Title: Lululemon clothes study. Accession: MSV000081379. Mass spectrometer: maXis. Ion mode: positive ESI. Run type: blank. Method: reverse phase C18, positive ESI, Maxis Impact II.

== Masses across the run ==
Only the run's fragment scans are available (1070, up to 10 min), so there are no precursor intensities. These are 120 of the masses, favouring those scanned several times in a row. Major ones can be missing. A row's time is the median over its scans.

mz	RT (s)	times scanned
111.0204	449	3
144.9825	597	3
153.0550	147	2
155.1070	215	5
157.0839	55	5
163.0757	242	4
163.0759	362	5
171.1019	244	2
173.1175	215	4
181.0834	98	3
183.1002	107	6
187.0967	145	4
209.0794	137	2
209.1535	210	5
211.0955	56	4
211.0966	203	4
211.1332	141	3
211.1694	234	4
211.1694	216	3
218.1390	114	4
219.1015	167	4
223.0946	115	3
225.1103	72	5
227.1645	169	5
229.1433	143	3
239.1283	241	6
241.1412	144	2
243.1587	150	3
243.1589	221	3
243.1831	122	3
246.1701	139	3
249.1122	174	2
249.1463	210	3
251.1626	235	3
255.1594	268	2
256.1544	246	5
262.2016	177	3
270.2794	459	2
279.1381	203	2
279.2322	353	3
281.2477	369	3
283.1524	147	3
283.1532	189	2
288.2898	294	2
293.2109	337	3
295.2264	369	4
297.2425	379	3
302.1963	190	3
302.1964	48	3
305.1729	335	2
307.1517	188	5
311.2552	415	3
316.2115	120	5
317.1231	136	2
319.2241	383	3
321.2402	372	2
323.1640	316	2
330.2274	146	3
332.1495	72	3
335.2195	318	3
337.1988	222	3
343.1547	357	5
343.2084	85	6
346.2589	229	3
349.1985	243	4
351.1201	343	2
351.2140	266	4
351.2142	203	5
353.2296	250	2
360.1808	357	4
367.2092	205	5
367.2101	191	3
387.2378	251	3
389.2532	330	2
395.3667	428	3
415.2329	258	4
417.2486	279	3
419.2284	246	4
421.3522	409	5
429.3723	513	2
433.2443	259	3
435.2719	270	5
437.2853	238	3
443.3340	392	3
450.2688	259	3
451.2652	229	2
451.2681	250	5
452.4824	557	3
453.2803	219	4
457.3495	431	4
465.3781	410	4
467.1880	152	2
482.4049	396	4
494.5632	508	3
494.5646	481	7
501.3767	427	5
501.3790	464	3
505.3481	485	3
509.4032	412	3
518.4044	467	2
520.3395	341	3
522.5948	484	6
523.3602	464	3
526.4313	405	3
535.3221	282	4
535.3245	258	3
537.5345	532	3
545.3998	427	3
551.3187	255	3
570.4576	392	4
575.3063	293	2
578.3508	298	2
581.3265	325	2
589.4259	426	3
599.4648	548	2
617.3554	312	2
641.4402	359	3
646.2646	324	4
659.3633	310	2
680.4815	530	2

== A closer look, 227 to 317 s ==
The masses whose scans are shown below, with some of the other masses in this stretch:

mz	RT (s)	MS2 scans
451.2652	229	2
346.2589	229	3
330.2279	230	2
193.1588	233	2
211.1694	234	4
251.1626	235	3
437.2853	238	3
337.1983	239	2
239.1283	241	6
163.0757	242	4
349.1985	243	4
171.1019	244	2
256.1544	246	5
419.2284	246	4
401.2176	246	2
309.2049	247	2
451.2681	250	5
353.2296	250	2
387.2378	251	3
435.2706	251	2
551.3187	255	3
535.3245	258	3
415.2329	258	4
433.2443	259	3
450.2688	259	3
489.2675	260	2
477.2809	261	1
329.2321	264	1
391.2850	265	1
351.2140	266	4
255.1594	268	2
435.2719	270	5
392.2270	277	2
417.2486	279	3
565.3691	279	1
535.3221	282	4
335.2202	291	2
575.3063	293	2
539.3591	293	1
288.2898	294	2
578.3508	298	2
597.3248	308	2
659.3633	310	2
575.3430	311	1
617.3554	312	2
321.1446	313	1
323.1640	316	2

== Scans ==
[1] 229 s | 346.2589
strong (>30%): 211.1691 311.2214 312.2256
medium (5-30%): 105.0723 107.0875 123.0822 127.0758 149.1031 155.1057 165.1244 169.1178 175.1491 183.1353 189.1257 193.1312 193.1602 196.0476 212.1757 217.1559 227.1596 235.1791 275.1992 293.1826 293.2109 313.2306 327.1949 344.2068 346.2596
Likely formula C18H32O5 ([M+NH4]+, ion C18H36NO5+). Estimated probability 0.93.
Peak assignments: 107.0875 = C8H11+; 123.0822 = C8H11O+; 127.0758 = C7H11O2+; 155.1057 = C9H15O2+; 175.1491 = C13H19+; 189.1257 = C13H17O+; 211.1691 = C13H23O2+; 275.1992 = C18H27O2+; 293.2109 = C18H29O3+ (loss of 2 H2O + NH3); 311.2214 = C18H31O4+ (loss of H2O + NH3); 346.2596 = precursor

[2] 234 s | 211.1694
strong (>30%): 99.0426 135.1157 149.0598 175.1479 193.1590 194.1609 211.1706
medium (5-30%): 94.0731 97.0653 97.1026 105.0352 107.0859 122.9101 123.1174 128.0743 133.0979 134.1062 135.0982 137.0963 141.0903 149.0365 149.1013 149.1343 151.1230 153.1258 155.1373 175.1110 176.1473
Composition C13H23O2+; not identified further. Estimated probability 0.98.
Peak assignments: 97.0653 = C6H9O+; 97.1026 = C7H13+; 99.0426 = C5H7O2+; 107.0859 = C8H11+; 123.1174 = C9H15+ (loss of C4H8O2); 135.1157 = C10H15+ (loss of C3H8O2); 137.0963 = C9H13O+ (loss of C4H10O); 141.0903 = C8H13O2+ (loss of C5H10); 149.1343 = C11H17+ (loss of C2H6O2); 153.1258 = C10H17O+ (loss of C3H6O); 175.1479 = C13H19+ (loss of 2 H2O); 193.1590 = C13H21O+ (loss of H2O); 211.1706 = precursor

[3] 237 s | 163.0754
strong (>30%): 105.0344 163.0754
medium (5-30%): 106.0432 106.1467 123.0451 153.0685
Composition C10H11O2+; not identified further. Possibly formed in the source. Estimated probability 0.90.
Peak assignments: 105.0344 = C7H5O+ (loss of C3H6O); 123.0451 = C7H7O2+ (loss of C3H4); 163.0754 = precursor

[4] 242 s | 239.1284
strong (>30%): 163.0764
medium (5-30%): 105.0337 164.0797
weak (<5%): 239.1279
Likely formula C13H18O4 ([M+H]+, ion C13H19O4+). Estimated probability 1.00. Likely class: Benzene and substituted derivatives.
Peak assignments: 105.0337 = C7H5O+; 163.0764 = C10H11O2+ (loss of C3H8O2); 239.1279 = precursor

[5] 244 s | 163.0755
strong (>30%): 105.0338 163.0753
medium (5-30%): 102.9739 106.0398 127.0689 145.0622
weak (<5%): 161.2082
Composition C10H11O2+; not identified further. Possibly formed in the source. Estimated probability 1.00.
Peak assignments: 105.0338 = C7H5O+ (loss of C3H6O); 163.0753 = precursor

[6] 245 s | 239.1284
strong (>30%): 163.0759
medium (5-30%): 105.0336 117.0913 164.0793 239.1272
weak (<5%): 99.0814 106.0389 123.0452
Likely formula C13H18O4 ([M+H]+, ion C13H19O4+). Estimated probability 0.98. Likely class: Benzene and substituted derivatives.
Peak assignments: 105.0336 = C7H5O+; 117.0913 = C6H13O2+; 123.0452 = C7H7O2+; 163.0759 = C10H11O2+ (loss of C3H8O2); 239.1272 = precursor

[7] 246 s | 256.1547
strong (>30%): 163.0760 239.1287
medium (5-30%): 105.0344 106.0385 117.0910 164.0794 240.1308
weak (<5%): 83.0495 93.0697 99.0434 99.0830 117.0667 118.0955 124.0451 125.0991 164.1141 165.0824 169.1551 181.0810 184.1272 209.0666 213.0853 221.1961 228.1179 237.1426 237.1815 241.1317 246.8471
Comes out with scan 4, and together they fit one molecule, C13H18O4, as [M+H]+ there and [M+NH4]+ here. That would make the ion C13H22NO4+.
Peak assignments: 105.0344 = C7H5O+; 117.0910 = C6H13O2+; 163.0760 = C10H11O2+; 239.1287 = C13H19O4+ (loss of NH3)

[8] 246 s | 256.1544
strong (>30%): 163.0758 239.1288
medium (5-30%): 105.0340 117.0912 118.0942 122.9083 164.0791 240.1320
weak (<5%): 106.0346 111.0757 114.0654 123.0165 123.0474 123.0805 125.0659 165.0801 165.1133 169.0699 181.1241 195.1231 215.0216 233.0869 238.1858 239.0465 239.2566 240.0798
Comes out with scan 4, and together they fit one molecule, C13H18O4, as [M+H]+ there and [M+NH4]+ here. So this ion is probably C13H22NO4+.
Peak assignments: 105.0340 = C7H5O+; 117.0912 = C6H13O2+; 163.0758 = C10H11O2+; 239.1288 = C13H19O4+ (loss of NH3)

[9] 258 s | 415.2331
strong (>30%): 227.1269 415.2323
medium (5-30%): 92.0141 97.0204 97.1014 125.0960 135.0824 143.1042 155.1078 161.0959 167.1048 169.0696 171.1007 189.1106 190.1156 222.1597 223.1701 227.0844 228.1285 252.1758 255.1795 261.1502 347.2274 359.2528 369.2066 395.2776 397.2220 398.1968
Composition C21H35O8+; not identified further. Possibly formed in the source. Estimated probability 0.93.
Peak assignments: 97.1014 = C7H13+; 125.0960 = C8H13O+; 135.0824 = C9H11O+; 155.1078 = C9H15O2+; 161.0959 = C11H13O+; 167.1048 = C10H15O2+; 169.0696 = C5H13O6+; 171.1007 = C9H15O3+; 189.1106 = C9H17O4+; 223.1701 = C14H23O2+; 227.0844 = C18H11+; 227.1269 = C12H19O4+; 397.2220 = C21H33O7+ (loss of H2O); 415.2323 = precursor

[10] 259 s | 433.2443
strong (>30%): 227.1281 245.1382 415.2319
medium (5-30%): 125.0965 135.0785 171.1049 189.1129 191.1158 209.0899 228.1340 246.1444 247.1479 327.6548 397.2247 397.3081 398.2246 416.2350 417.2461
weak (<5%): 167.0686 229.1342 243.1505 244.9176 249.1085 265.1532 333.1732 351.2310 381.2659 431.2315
Ion formula probably C21H37O9+.
Peak assignments: 125.0965 = C8H13O+; 167.0686 = C9H11O3+; 189.1129 = C9H17O4+; 227.1281 = C12H19O4+; 245.1382 = C12H21O5+; 333.1732 = C19H25O5+; 397.2247 = C21H33O7+ (loss of 2 H2O); 415.2319 = C21H35O8+ (loss of H2O)

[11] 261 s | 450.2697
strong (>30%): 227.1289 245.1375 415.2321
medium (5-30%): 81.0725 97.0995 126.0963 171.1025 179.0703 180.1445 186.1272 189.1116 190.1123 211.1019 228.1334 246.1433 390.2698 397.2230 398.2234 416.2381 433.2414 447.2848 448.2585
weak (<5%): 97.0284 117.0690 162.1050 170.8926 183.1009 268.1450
Ion formula probably C21H40NO9+.
Peak assignments: 97.0284 = C5H5O2+; 97.0995 = C7H13+; 117.0690 = C9H9+; 171.1025 = C9H15O3+; 179.0703 = C10H11O3+; 183.1009 = C10H15O3+; 186.1272 = C13H16N+; 189.1116 = C9H17O4+; 227.1289 = C12H19O4+; 245.1375 = C12H21O5+; 397.2230 = C21H33O7+ (loss of 2 H2O + NH3); 415.2321 = C21H35O8+ (loss of H2O + NH3); 433.2414 = C21H37O9+ (loss of NH3)

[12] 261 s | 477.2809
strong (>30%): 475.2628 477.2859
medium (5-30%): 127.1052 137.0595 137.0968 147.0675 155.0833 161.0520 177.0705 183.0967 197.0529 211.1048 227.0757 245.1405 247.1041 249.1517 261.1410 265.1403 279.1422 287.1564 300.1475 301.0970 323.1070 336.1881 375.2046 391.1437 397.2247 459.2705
Precursor loses H2O to 459.2705. Formula: undetermined. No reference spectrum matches.

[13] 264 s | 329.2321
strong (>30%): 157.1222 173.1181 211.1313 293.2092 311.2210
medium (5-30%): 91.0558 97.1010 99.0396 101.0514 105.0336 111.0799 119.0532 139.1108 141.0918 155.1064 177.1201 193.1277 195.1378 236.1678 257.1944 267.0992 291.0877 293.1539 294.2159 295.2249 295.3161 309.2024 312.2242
Ion formula probably C18H33O5+. Estimated probability 0.86.
Peak assignments: 91.0558 = C7H7+; 97.1010 = C7H13+; 105.0336 = C7H5O+; 111.0799 = C7H11O+; 139.1108 = C9H15O+; 141.0918 = C8H13O2+; 155.1064 = C9H15O2+; 157.1222 = C9H17O2+; 173.1181 = C9H17O3+; 195.1378 = C12H19O2+; 211.1313 = C12H19O3+; 293.2092 = C18H29O3+ (loss of 2 H2O); 311.2210 = C18H31O4+ (loss of H2O)

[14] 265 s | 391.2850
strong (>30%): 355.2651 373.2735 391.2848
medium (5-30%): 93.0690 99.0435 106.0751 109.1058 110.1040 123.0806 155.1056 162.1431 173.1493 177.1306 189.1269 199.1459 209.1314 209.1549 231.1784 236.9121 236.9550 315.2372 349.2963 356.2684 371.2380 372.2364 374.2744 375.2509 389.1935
Composition C24H39O4+; not identified further. Estimated probability 0.96.
Peak assignments: 93.0690 = C7H9+; 99.0435 = C5H7O2+; 123.0806 = C8H11O+; 155.1056 = C9H15O2+; 189.1269 = C13H17O+; 199.1459 = C15H19+; 209.1314 = C16H17+; 209.1549 = C13H21O2+; 355.2651 = C24H35O2+ (loss of 2 H2O); 373.2735 = C24H37O3+ (loss of H2O); 375.2509 = C23H35O4+ (loss of CH4); 391.2848 = precursor

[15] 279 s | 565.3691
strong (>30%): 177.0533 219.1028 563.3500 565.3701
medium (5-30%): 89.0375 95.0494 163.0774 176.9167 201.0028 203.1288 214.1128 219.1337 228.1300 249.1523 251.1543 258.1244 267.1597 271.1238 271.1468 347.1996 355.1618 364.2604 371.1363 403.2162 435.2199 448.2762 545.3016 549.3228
Formula: undetermined. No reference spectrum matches.

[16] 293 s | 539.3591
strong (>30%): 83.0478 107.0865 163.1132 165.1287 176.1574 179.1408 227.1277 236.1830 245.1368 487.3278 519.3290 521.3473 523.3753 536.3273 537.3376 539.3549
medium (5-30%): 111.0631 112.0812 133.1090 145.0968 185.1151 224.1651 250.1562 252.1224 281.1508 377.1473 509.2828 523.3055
Precursor loses H2O to 521.3473. Fragments with one fitting formula: 107.0865 C8H11+. Formula: undetermined. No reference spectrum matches.

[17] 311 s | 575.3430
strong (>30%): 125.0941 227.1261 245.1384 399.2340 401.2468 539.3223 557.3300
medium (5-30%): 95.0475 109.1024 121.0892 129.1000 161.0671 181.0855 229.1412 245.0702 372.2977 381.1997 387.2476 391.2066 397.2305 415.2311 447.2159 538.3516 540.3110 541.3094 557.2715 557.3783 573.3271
Composition C29H51O11+; not identified further. A better scan would help confirm this.

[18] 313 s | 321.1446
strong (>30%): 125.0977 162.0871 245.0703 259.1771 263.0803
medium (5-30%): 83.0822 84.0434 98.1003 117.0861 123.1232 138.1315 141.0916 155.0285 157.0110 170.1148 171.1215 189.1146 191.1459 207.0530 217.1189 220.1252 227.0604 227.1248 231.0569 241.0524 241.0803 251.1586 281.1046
Fragments with one fitting formula: 125.0977 C8H13O+. Formula: undetermined. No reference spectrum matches.

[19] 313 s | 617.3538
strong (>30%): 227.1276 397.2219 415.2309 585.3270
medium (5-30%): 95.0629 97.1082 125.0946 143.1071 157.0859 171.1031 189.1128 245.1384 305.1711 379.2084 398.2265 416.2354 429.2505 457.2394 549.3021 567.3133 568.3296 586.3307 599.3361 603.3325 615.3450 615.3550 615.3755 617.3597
Ion formula probably C31H53O12+. A better scan would help confirm this. Estimated probability 0.81.
Peak assignments: 125.0946 = C8H13O+; 143.1071 = C8H15O2+; 157.0859 = C8H13O3+; 171.1031 = C9H15O3+; 189.1128 = C9H17O4+; 227.1276 = C12H19O4+; 245.1384 = C12H21O5+; 379.2084 = C21H31O6+; 397.2219 = C21H33O7+; 415.2309 = C21H35O8+; 429.2505 = C22H37O8+; 457.2394 = C23H37O9+; 549.3021 = C30H45O9+; 567.3133 = C30H47O10+; 585.3270 = C30H49O11+ (loss of CH4O); 599.3361 = C31H51O11+ (loss of H2O); 603.3325 = C30H51O12+ (loss of CH2); 617.3597 = precursor

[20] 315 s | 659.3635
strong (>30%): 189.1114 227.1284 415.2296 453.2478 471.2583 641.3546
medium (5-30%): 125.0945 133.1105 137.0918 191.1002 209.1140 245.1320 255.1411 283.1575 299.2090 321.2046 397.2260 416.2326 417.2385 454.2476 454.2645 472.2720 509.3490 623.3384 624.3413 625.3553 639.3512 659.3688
Best formula C40H48F2N2O4 as [M+H]+; not identified further.
Peak assignments: 125.0945 = C8H13O+; 137.0918 = C4H13N2O3+; 189.1114 = C9H17O4+; 209.1140 = C13H15F2+; 227.1284 = C12H19O4+; 624.3413 = C40H47FNO4+ (loss of H2FN); 641.3546 = C40H47F2N2O3+ (loss of H2O); 659.3688 = precursor

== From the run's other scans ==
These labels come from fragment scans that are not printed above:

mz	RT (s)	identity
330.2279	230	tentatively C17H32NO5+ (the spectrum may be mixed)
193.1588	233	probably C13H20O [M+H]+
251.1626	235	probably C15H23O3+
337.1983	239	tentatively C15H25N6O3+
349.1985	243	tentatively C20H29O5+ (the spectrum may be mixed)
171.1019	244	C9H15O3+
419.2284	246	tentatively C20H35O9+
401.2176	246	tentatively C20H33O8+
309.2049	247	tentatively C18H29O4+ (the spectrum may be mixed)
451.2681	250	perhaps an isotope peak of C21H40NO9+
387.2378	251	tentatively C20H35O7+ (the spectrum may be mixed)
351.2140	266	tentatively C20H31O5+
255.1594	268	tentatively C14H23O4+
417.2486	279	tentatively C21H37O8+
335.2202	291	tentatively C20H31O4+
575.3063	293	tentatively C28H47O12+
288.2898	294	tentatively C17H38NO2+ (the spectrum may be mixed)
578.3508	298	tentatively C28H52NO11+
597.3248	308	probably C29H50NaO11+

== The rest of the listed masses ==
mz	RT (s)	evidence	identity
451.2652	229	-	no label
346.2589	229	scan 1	probably C18H32O5 [M+NH4]+
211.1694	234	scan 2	C13H23O2+
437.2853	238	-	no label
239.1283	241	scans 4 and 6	probably C13H18O4 [M+H]+
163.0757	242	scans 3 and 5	C10H11O2+
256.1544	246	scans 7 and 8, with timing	probably [M+NH4]+ of the molecule that gives 239.1283 (C13H18O4)
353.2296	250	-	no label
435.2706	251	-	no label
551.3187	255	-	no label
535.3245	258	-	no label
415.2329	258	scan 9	probably C21H35O8+
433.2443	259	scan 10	tentatively C21H37O9+
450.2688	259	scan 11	tentatively C21H40NO9+
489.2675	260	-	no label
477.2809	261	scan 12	no label
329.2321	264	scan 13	tentatively C18H33O5+
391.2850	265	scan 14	C24H39O4+
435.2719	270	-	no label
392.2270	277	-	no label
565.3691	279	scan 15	no label
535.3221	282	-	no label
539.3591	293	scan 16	no label
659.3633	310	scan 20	probably C40H48F2N2O4 [M+H]+
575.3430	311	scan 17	probably C29H51O11+
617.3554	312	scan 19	tentatively C31H53O12+
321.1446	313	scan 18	no label
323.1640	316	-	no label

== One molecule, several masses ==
- At 241 s, 2 masses probably come from one molecule, C13H18O4: 239.1283 [M+H]+ and 256.1544 [M+NH4]+.